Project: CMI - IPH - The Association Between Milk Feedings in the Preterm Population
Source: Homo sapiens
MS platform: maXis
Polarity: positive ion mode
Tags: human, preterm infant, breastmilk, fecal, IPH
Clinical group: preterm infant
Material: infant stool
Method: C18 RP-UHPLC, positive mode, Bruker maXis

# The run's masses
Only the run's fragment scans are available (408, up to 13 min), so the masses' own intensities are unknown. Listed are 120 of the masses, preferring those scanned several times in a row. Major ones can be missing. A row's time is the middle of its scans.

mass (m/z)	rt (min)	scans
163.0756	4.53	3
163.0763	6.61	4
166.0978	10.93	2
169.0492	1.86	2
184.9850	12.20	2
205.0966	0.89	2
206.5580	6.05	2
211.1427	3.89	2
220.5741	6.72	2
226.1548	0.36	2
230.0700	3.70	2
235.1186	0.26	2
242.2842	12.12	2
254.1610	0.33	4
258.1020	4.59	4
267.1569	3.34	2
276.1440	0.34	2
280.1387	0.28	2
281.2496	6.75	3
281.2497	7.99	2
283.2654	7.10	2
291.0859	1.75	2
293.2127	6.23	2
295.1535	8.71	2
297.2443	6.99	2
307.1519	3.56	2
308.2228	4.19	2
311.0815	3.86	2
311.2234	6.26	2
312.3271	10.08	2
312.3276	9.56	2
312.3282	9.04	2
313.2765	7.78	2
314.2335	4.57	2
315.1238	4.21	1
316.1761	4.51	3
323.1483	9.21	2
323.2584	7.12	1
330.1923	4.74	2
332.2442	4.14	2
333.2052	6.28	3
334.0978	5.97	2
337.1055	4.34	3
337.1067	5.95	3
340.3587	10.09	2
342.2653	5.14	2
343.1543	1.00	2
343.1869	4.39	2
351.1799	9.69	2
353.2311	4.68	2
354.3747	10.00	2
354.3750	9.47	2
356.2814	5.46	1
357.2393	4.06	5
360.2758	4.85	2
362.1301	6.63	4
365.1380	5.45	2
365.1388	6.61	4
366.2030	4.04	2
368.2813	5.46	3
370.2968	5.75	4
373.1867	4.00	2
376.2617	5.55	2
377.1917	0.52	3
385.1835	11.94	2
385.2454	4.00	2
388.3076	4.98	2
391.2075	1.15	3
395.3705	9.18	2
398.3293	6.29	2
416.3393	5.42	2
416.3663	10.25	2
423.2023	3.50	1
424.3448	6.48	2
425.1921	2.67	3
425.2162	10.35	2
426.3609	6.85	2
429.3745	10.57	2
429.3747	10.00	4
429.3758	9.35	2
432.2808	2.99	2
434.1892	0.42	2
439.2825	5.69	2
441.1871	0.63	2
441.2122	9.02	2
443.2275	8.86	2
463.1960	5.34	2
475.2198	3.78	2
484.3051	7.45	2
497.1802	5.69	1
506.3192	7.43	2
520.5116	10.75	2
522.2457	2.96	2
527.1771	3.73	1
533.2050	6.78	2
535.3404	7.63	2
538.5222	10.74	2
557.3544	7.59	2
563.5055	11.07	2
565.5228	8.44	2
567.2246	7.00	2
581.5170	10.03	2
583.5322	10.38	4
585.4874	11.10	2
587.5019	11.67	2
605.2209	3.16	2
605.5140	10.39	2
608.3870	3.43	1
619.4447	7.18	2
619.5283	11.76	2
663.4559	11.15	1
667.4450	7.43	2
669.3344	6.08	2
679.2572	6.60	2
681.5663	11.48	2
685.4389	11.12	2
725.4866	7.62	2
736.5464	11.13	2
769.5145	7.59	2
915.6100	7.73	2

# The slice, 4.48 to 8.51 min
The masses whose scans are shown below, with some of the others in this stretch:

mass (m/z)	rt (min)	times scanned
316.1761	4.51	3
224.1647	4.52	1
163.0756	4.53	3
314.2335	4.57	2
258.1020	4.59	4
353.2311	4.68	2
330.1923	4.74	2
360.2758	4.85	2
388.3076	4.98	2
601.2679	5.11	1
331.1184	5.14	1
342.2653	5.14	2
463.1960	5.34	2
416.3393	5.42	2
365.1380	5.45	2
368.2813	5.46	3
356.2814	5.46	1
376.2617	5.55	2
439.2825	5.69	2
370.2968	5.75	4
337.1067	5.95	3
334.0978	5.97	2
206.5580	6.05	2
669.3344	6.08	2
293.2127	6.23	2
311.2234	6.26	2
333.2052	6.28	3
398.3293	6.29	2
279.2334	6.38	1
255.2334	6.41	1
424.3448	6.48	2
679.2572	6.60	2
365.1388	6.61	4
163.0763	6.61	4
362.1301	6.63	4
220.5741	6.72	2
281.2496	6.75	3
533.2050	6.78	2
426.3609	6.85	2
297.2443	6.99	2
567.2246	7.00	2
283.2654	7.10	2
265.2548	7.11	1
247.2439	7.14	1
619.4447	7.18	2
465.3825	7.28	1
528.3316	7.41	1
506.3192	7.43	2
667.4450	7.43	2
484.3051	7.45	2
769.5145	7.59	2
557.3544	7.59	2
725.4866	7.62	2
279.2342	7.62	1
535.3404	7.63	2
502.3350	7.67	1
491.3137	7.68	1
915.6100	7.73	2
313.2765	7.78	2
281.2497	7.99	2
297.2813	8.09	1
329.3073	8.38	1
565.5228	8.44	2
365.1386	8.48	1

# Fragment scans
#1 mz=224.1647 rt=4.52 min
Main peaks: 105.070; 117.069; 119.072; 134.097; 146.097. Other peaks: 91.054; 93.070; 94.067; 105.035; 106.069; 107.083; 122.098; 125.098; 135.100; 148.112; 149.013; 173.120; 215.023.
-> Ion formula C13H22NO2+; adduct and structure open.
Peaks: 148.112 C10H14N+ (C3H8O2 lost); 146.097 C10H12N+; 134.097 C9H12N+ (C4H10O2 lost); 125.098 C8H13O+ (C5H9NO lost); 122.098 C8H12N+; 117.069 C9H9+; 105.070 C8H9+; 105.035 C7H5O+; 94.067 C6H8N+; 93.070 C7H9+; 91.054 C7H7+

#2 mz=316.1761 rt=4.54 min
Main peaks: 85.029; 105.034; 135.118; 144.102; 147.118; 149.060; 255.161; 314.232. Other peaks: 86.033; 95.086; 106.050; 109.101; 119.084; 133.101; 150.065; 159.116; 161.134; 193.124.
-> Fragments are those of a acylcarnitine. Mass fits CAR 8:2;O2, C15H25NO6, as [M+H]+.
Peaks: 255.161 C14H23O4+ (CH3NO2 lost); 193.124 C12H17O2+; 161.134 C12H17+; 159.116 C12H15+; 149.060 C9H9O2+; 147.118 C11H15+; 144.102 C7H14NO2+; 135.118 C10H15+; 133.101 C10H13+; 109.101 C8H13+; 106.050 C3H8NO3+; 105.034 C7H5O+; 95.086 C7H11+; 85.029 C4H5O2+

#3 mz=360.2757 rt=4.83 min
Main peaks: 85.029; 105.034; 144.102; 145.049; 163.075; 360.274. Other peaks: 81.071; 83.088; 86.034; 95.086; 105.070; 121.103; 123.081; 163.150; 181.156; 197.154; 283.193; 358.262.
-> acylcarnitine; CAR 12:0;O; C19H37NO5; [M+H]+.
Peaks: 360.274 C19H38NO5+ (precursor); 283.193 C16H27O4+; 197.154 C12H21O2+; 163.150 C12H19+; 163.075 C10H11O2+; 145.049 C6H9O4+; 144.102 C7H14NO2+; 121.103 C9H13+; 105.034 C7H5O+; 95.086 C7H11+; 85.029 C4H5O2+; 83.088 C6H11+; 81.071 C6H9+

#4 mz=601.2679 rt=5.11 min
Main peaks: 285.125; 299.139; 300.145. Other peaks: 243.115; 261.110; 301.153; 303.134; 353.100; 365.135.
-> Ion C33H37N4O7+, likely [M+H]+ of C33H36N4O7; structure open. Likely class: Tetrapyrroles and derivatives.
Peaks: 365.135 C17H21N2O7+; 285.125 C16H17N2O3+; 243.115 C14H15N2O2+

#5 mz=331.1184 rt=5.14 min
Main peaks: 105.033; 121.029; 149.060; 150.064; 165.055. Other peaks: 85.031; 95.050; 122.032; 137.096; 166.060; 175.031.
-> Ion C18H19O6+, likely [M+H]+ of C18H18O6; structure open. Likely class: Benzene and substituted derivatives.
Candidates for C18H18O6 [M+H]+, with the chance of each: O=C(OCCOCCOC(=O)c1ccc(O)cc1)c1ccccc1 (in silico) (0.17); O=C(OCCOCCOC(=O)c1ccccc1O)c1ccccc1 (in silico) (0.06); none of these (0.77)
Peaks: 165.055 C9H9O3+; 149.060 C9H9O2+; 121.029 C7H5O2+; 105.033 C7H5O+

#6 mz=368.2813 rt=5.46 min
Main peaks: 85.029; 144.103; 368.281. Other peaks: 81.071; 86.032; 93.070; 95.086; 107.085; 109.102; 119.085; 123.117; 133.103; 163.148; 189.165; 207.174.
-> Ion formula C21H38NO4+; adduct and structure open. Likely class: Fatty Acyls.
Peaks: 368.281 C21H38NO4+ (precursor); 189.165 C14H21+; 144.103 C7H14NO2+; 133.103 C10H13+; 123.117 C9H15+; 119.085 C9H11+; 109.102 C8H13+; 95.086 C7H11+; 85.029 C4H5O2+; 81.071 C6H9+

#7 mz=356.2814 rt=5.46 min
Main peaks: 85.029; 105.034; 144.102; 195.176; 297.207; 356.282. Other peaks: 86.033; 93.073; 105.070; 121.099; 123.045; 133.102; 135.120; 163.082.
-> acylcarnitine; CAR 13:1; C20H37NO4; [M+H]+.
Peaks: 356.282 C20H38NO4+ (precursor); 297.207 C17H29O4+ (C3H9N lost); 195.176 C13H23O+; 144.102 C7H14NO2+; 133.102 C10H13+; 123.045 C7H7O2+; 105.070 C8H9+; 105.034 C7H5O+; 85.029 C4H5O2+

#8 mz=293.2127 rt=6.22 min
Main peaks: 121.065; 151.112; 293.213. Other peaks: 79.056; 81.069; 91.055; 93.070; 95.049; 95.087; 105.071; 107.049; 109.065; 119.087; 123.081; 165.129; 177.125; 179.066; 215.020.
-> Ion formula C18H29O3+; adduct and structure open.
Peaks: 293.213 C18H29O3+ (precursor); 165.129 C11H17O+; 151.112 C10H15O+; 123.081 C8H11O+; 121.065 C8H9O+; 119.087 C9H11+; 109.065 C7H9O+; 107.049 C7H7O+; 105.071 C8H9+; 95.087 C7H11+; 95.049 C6H7O+; 93.070 C7H9+; 91.055 C7H7+; 81.069 C6H9+; 79.056 C6H7+

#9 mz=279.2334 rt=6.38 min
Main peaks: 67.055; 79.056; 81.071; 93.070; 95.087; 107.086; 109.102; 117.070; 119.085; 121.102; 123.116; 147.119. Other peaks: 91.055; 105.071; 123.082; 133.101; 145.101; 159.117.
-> Level 3: C18H30O2 | [M+H]+ | FA 18:3 or isomer. (fatty acid).
Peaks: 147.119 C11H15+; 145.101 C11H13+; 133.101 C10H13+; 123.116 C9H15+; 123.082 C8H11O+; 121.102 C9H13+; 119.085 C9H11+; 117.070 C9H9+; 109.102 C8H13+; 107.086 C8H11+; 105.071 C8H9+; 95.087 C7H11+; 93.070 C7H9+; 81.071 C6H9+; 79.056 C6H7+; 67.055 C5H7+

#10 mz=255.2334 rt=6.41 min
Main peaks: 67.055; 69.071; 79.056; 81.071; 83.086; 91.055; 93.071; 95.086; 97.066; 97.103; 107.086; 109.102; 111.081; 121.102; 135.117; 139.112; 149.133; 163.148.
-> Ion formula C16H31O2+; adduct and structure open. Likely class: Fatty Acyls.
Peaks: 139.112 C9H15O+; 135.117 C10H15+; 121.102 C9H13+; 111.081 C7H11O+; 109.102 C8H13+; 107.086 C8H11+; 97.103 C7H13+; 97.066 C6H9O+; 95.086 C7H11+; 93.071 C7H9+; 91.055 C7H7+; 83.086 C6H11+; 81.071 C6H9+; 79.056 C6H7+; 69.071 C5H9+; 67.055 C5H7+

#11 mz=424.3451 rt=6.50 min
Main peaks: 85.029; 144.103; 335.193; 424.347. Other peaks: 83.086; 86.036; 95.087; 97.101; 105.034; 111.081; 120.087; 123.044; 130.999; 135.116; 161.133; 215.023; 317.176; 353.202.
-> Ion formula C25H46NO4+; adduct and structure open. Likely class: Fatty Acyls.
Peaks: 424.347 C25H46NO4+ (precursor); 161.133 C12H17+; 144.103 C7H14NO2+; 135.116 C10H15+; 123.044 C7H7O2+; 111.081 C7H11O+; 105.034 C7H5O+; 97.101 C7H13+; 95.087 C7H11+; 85.029 C4H5O2+; 83.086 C6H11+

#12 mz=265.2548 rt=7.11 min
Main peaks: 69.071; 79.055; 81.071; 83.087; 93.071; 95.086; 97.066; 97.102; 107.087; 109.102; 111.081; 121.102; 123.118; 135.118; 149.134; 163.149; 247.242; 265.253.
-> Ion formula C18H33O+; adduct and structure open.
Peaks: 265.253 C18H33O+ (precursor); 247.242 C18H31+ (H2O lost); 163.149 C12H19+; 149.134 C11H17+; 135.118 C10H15+; 123.118 C9H15+; 121.102 C9H13+; 111.081 C7H11O+; 109.102 C8H13+; 107.087 C8H11+; 97.102 C7H13+; 97.066 C6H9O+; 95.086 C7H11+; 93.071 C7H9+; 83.087 C6H11+; 81.071 C6H9+; 79.055 C6H7+; 69.071 C5H9+

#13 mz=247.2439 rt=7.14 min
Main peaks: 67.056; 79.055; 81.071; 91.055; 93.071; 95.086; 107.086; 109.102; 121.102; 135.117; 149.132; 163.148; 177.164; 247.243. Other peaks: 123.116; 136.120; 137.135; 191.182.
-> Ion formula C18H31+; adduct and structure open.
Peaks: 247.243 C18H31+ (precursor); 191.182 C14H23+ (C4H8 lost); 177.164 C13H21+ (C5H10 lost); 163.148 C12H19+ (C6H12 lost); 149.132 C11H17+ (C7H14 lost); 137.135 C10H17+; 135.117 C10H15+; 123.116 C9H15+; 121.102 C9H13+; 109.102 C8H13+; 107.086 C8H11+; 95.086 C7H11+; 93.071 C7H9+; 91.055 C7H7+; 81.071 C6H9+; 79.055 C6H7+; 67.056 C5H7+

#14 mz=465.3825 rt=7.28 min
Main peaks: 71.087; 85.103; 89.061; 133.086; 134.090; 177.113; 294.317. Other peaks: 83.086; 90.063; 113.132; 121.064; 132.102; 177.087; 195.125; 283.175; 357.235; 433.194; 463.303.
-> Ion C25H53O7+, likely [M+H]+ of C25H52O7; structure open. Likely class: Organooxygen compounds.
Candidates for C25H52O7 [M+H]+, with the chance of each: CCCCCCCCCCCCCOCCOCCOCCOCCOCCOCCO (0.42); CC(C)CCCCCCCCCCOCCOCCOCCOCCOCCOCCO (0.05); none of these (0.53)
Peaks: 283.175 C12H27O7+; 195.125 C8H19O5+; 121.064 C8H9O+; 113.132 C8H17+; 85.103 C6H13+; 83.086 C6H11+; 71.087 C5H11+

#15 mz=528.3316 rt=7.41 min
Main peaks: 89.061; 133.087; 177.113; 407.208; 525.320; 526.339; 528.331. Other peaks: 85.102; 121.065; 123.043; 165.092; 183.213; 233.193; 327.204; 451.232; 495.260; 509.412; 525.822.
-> Ion formula probably C31H46NO6+.
Peaks: 528.331 C31H46NO6+ (precursor); 233.193 C16H25O+; 183.213 C13H27+; 165.092 C10H13O2+; 121.065 C8H9O+; 85.102 C6H13+

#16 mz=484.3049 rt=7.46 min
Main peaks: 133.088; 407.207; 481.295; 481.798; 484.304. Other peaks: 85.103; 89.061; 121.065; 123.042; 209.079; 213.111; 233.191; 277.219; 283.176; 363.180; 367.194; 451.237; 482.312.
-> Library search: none. No confident formula. Low-mass fragments fit 89.061 C4H9O2+, 85.103 C6H13+.

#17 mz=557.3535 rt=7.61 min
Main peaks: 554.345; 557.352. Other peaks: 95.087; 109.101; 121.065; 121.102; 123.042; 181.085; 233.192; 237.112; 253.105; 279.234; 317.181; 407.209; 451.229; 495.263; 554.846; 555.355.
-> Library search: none. No confident formula. Low-mass fragments fit 95.087 C7H11+.

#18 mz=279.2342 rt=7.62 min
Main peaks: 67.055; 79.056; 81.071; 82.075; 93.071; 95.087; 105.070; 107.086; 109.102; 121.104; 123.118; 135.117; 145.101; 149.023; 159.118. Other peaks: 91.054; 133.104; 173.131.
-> Likely the lipid FA 18:3 (C18H30O2, [M+H]+).
Peaks: 145.101 C11H13+; 135.117 C10H15+; 123.118 C9H15+; 109.102 C8H13+; 107.086 C8H11+; 105.070 C8H9+; 95.087 C7H11+; 93.071 C7H9+; 91.054 C7H7+; 81.071 C6H9+; 79.056 C6H7+; 67.055 C5H7+

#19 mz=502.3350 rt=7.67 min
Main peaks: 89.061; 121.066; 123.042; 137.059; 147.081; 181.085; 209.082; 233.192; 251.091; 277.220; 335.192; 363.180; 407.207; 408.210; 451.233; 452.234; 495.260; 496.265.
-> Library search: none. No confident formula. Low-mass fragments fit 89.061 C4H9O2+.

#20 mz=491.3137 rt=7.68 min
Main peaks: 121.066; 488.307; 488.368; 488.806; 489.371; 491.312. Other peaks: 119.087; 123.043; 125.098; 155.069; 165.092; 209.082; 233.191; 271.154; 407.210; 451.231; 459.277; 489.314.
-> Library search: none. No confident formula. Low-mass fragments fit 125.098 C8H13O+, 119.087 C9H11+.

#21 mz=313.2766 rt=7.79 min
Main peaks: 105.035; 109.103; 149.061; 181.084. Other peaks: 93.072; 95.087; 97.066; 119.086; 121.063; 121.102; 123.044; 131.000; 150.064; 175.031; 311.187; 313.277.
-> Ion formula C19H37O3+; adduct and structure open. This scan alone may not settle the call.

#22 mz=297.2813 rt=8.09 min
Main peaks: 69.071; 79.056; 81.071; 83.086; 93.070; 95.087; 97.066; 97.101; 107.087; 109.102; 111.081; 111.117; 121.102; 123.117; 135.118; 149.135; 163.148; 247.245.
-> A weak lead: FA 18:1 methyl ester, C19H36O2, [M+H]+.
Peaks: 247.245 C18H31+; 163.148 C12H19+; 135.118 C10H15+; 123.117 C9H15+; 121.102 C9H13+; 111.117 C8H15+; 111.081 C7H11O+; 109.102 C8H13+; 107.087 C8H11+; 97.101 C7H13+; 97.066 C6H9O+; 95.087 C7H11+; 93.070 C7H9+; 83.086 C6H11+; 81.071 C6H9+; 79.056 C6H7+; 69.071 C5H9+

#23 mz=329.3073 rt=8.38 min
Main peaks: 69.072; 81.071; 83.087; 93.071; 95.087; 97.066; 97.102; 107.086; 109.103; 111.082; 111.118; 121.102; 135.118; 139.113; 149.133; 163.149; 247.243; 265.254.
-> Ion C20H41O3+, likely [M+H]+ of C20H40O3; structure open.
Candidates for C20H40O3 [M+H]+, with the chance of each: ethyl 18-hydroxyoctadecanoate, CCOC(=O)CCCCCCCCCCCCCCCCCO (0.07); ethyl 12-hydroxyoctadecanoate, CCCCCCC(O)CCCCCCCCCCC(=O)OCC (0.05); ethyl 10-hydroxyoctadecanoate, CCCCCCCCC(O)CCCCCCCCC(=O)OCC (0.03); ethyl 9-hydroxyoctadecanoate, CCCCCCCCCC(O)CCCCCCCC(=O)OCC (0.03); none of these (0.82)
Peaks: 265.254 C18H33O+; 247.243 C18H31+; 163.149 C12H19+; 149.133 C11H17+; 139.113 C9H15O+; 135.118 C10H15+; 121.102 C9H13+; 111.118 C8H15+; 111.082 C7H11O+; 109.103 C8H13+; 107.086 C8H11+; 97.102 C7H13+; 97.066 C6H9O+; 95.087 C7H11+; 93.071 C7H9+; 83.087 C6H11+; 81.071 C6H9+; 69.072 C5H9+

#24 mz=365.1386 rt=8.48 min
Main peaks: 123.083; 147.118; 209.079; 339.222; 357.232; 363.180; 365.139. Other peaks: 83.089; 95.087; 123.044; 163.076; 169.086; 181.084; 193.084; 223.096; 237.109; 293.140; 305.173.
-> Ion formula probably C20H22NaO5+. This scan alone may not settle the call.
Peaks: 365.139 C20H22NaO5+ (precursor); 209.079 C9H14NaO4+; 193.084 C9H14NaO3+; 181.084 C8H14NaO3+; 163.076 C10H11O2+; 147.118 C11H15+; 123.044 C7H7O2+; 95.087 C7H11+

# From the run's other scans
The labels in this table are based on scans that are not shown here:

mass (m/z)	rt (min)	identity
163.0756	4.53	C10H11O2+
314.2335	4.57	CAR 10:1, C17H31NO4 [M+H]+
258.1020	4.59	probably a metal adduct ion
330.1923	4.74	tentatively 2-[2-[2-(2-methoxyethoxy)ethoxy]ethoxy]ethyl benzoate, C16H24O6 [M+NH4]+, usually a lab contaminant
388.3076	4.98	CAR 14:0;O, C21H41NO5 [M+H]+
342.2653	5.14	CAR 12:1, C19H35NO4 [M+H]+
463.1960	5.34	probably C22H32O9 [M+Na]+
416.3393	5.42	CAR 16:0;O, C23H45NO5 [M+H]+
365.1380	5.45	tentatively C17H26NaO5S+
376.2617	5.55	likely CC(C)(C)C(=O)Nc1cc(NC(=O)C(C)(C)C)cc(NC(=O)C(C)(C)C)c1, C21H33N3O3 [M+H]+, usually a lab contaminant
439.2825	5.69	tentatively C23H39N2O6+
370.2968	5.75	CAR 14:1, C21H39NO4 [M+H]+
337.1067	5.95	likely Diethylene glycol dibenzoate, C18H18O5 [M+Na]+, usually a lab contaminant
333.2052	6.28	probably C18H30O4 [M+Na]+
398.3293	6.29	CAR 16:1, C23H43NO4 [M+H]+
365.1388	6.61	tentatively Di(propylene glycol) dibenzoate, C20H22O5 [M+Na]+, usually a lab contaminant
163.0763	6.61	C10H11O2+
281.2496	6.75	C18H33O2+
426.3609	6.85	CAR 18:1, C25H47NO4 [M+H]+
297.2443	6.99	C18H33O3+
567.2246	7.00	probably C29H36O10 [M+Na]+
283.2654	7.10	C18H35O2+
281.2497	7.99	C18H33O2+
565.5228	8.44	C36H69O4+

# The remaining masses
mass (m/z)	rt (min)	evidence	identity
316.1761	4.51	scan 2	CAR 8:2;O2, C15H25NO6 [M+H]+
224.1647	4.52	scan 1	C13H22NO2+
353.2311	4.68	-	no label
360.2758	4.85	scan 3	CAR 12:0;O, C19H37NO5 [M+H]+
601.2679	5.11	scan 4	probably C33H36N4O7 [M+H]+
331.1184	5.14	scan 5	probably C18H18O6 [M+H]+
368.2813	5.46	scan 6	C21H38NO4+
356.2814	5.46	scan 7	CAR 13:1, C20H37NO4 [M+H]+
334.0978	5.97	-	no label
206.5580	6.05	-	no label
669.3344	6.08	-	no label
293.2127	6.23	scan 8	C18H29O3+
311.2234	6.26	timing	probably [M+H]+ of the molecule that gives 333.2052 (C18H30O4)
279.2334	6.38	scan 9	tentatively FA 18:3 or an isomer, C18H30O2 [M+H]+
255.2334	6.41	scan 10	C16H31O2+
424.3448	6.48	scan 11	C25H46NO4+
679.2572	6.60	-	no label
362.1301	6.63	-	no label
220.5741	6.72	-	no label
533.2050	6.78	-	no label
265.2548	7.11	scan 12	C18H33O+
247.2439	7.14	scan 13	C18H31+
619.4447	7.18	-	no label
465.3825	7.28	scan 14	probably C25H52O7 [M+H]+
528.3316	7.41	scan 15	tentatively C31H46NO6+
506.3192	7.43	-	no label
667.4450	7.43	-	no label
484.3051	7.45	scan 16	no label
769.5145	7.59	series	probably a PEG-type polymer or detergent, in a series 44.026 Da apart in neutral mass
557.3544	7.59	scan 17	no label
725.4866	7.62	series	probably a PEG-type polymer or detergent, in a series 44.026 Da apart in neutral mass
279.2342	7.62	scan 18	likely FA 18:3, C18H30O2 [M+H]+
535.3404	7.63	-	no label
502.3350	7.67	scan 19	no label
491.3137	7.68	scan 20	no label
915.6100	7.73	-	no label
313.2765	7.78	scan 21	probably C19H37O3+
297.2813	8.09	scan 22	tentatively FA 18:1 methyl ester, C19H36O2 [M+H]+
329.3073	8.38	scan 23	probably C20H40O3 [M+H]+
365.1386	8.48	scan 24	tentatively C20H22NaO5+

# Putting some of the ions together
- At 6.28 min, 2 masses probably come from one molecule, C18H30O4: 333.2052 [M+Na]+ and 311.2234 [M+H]+.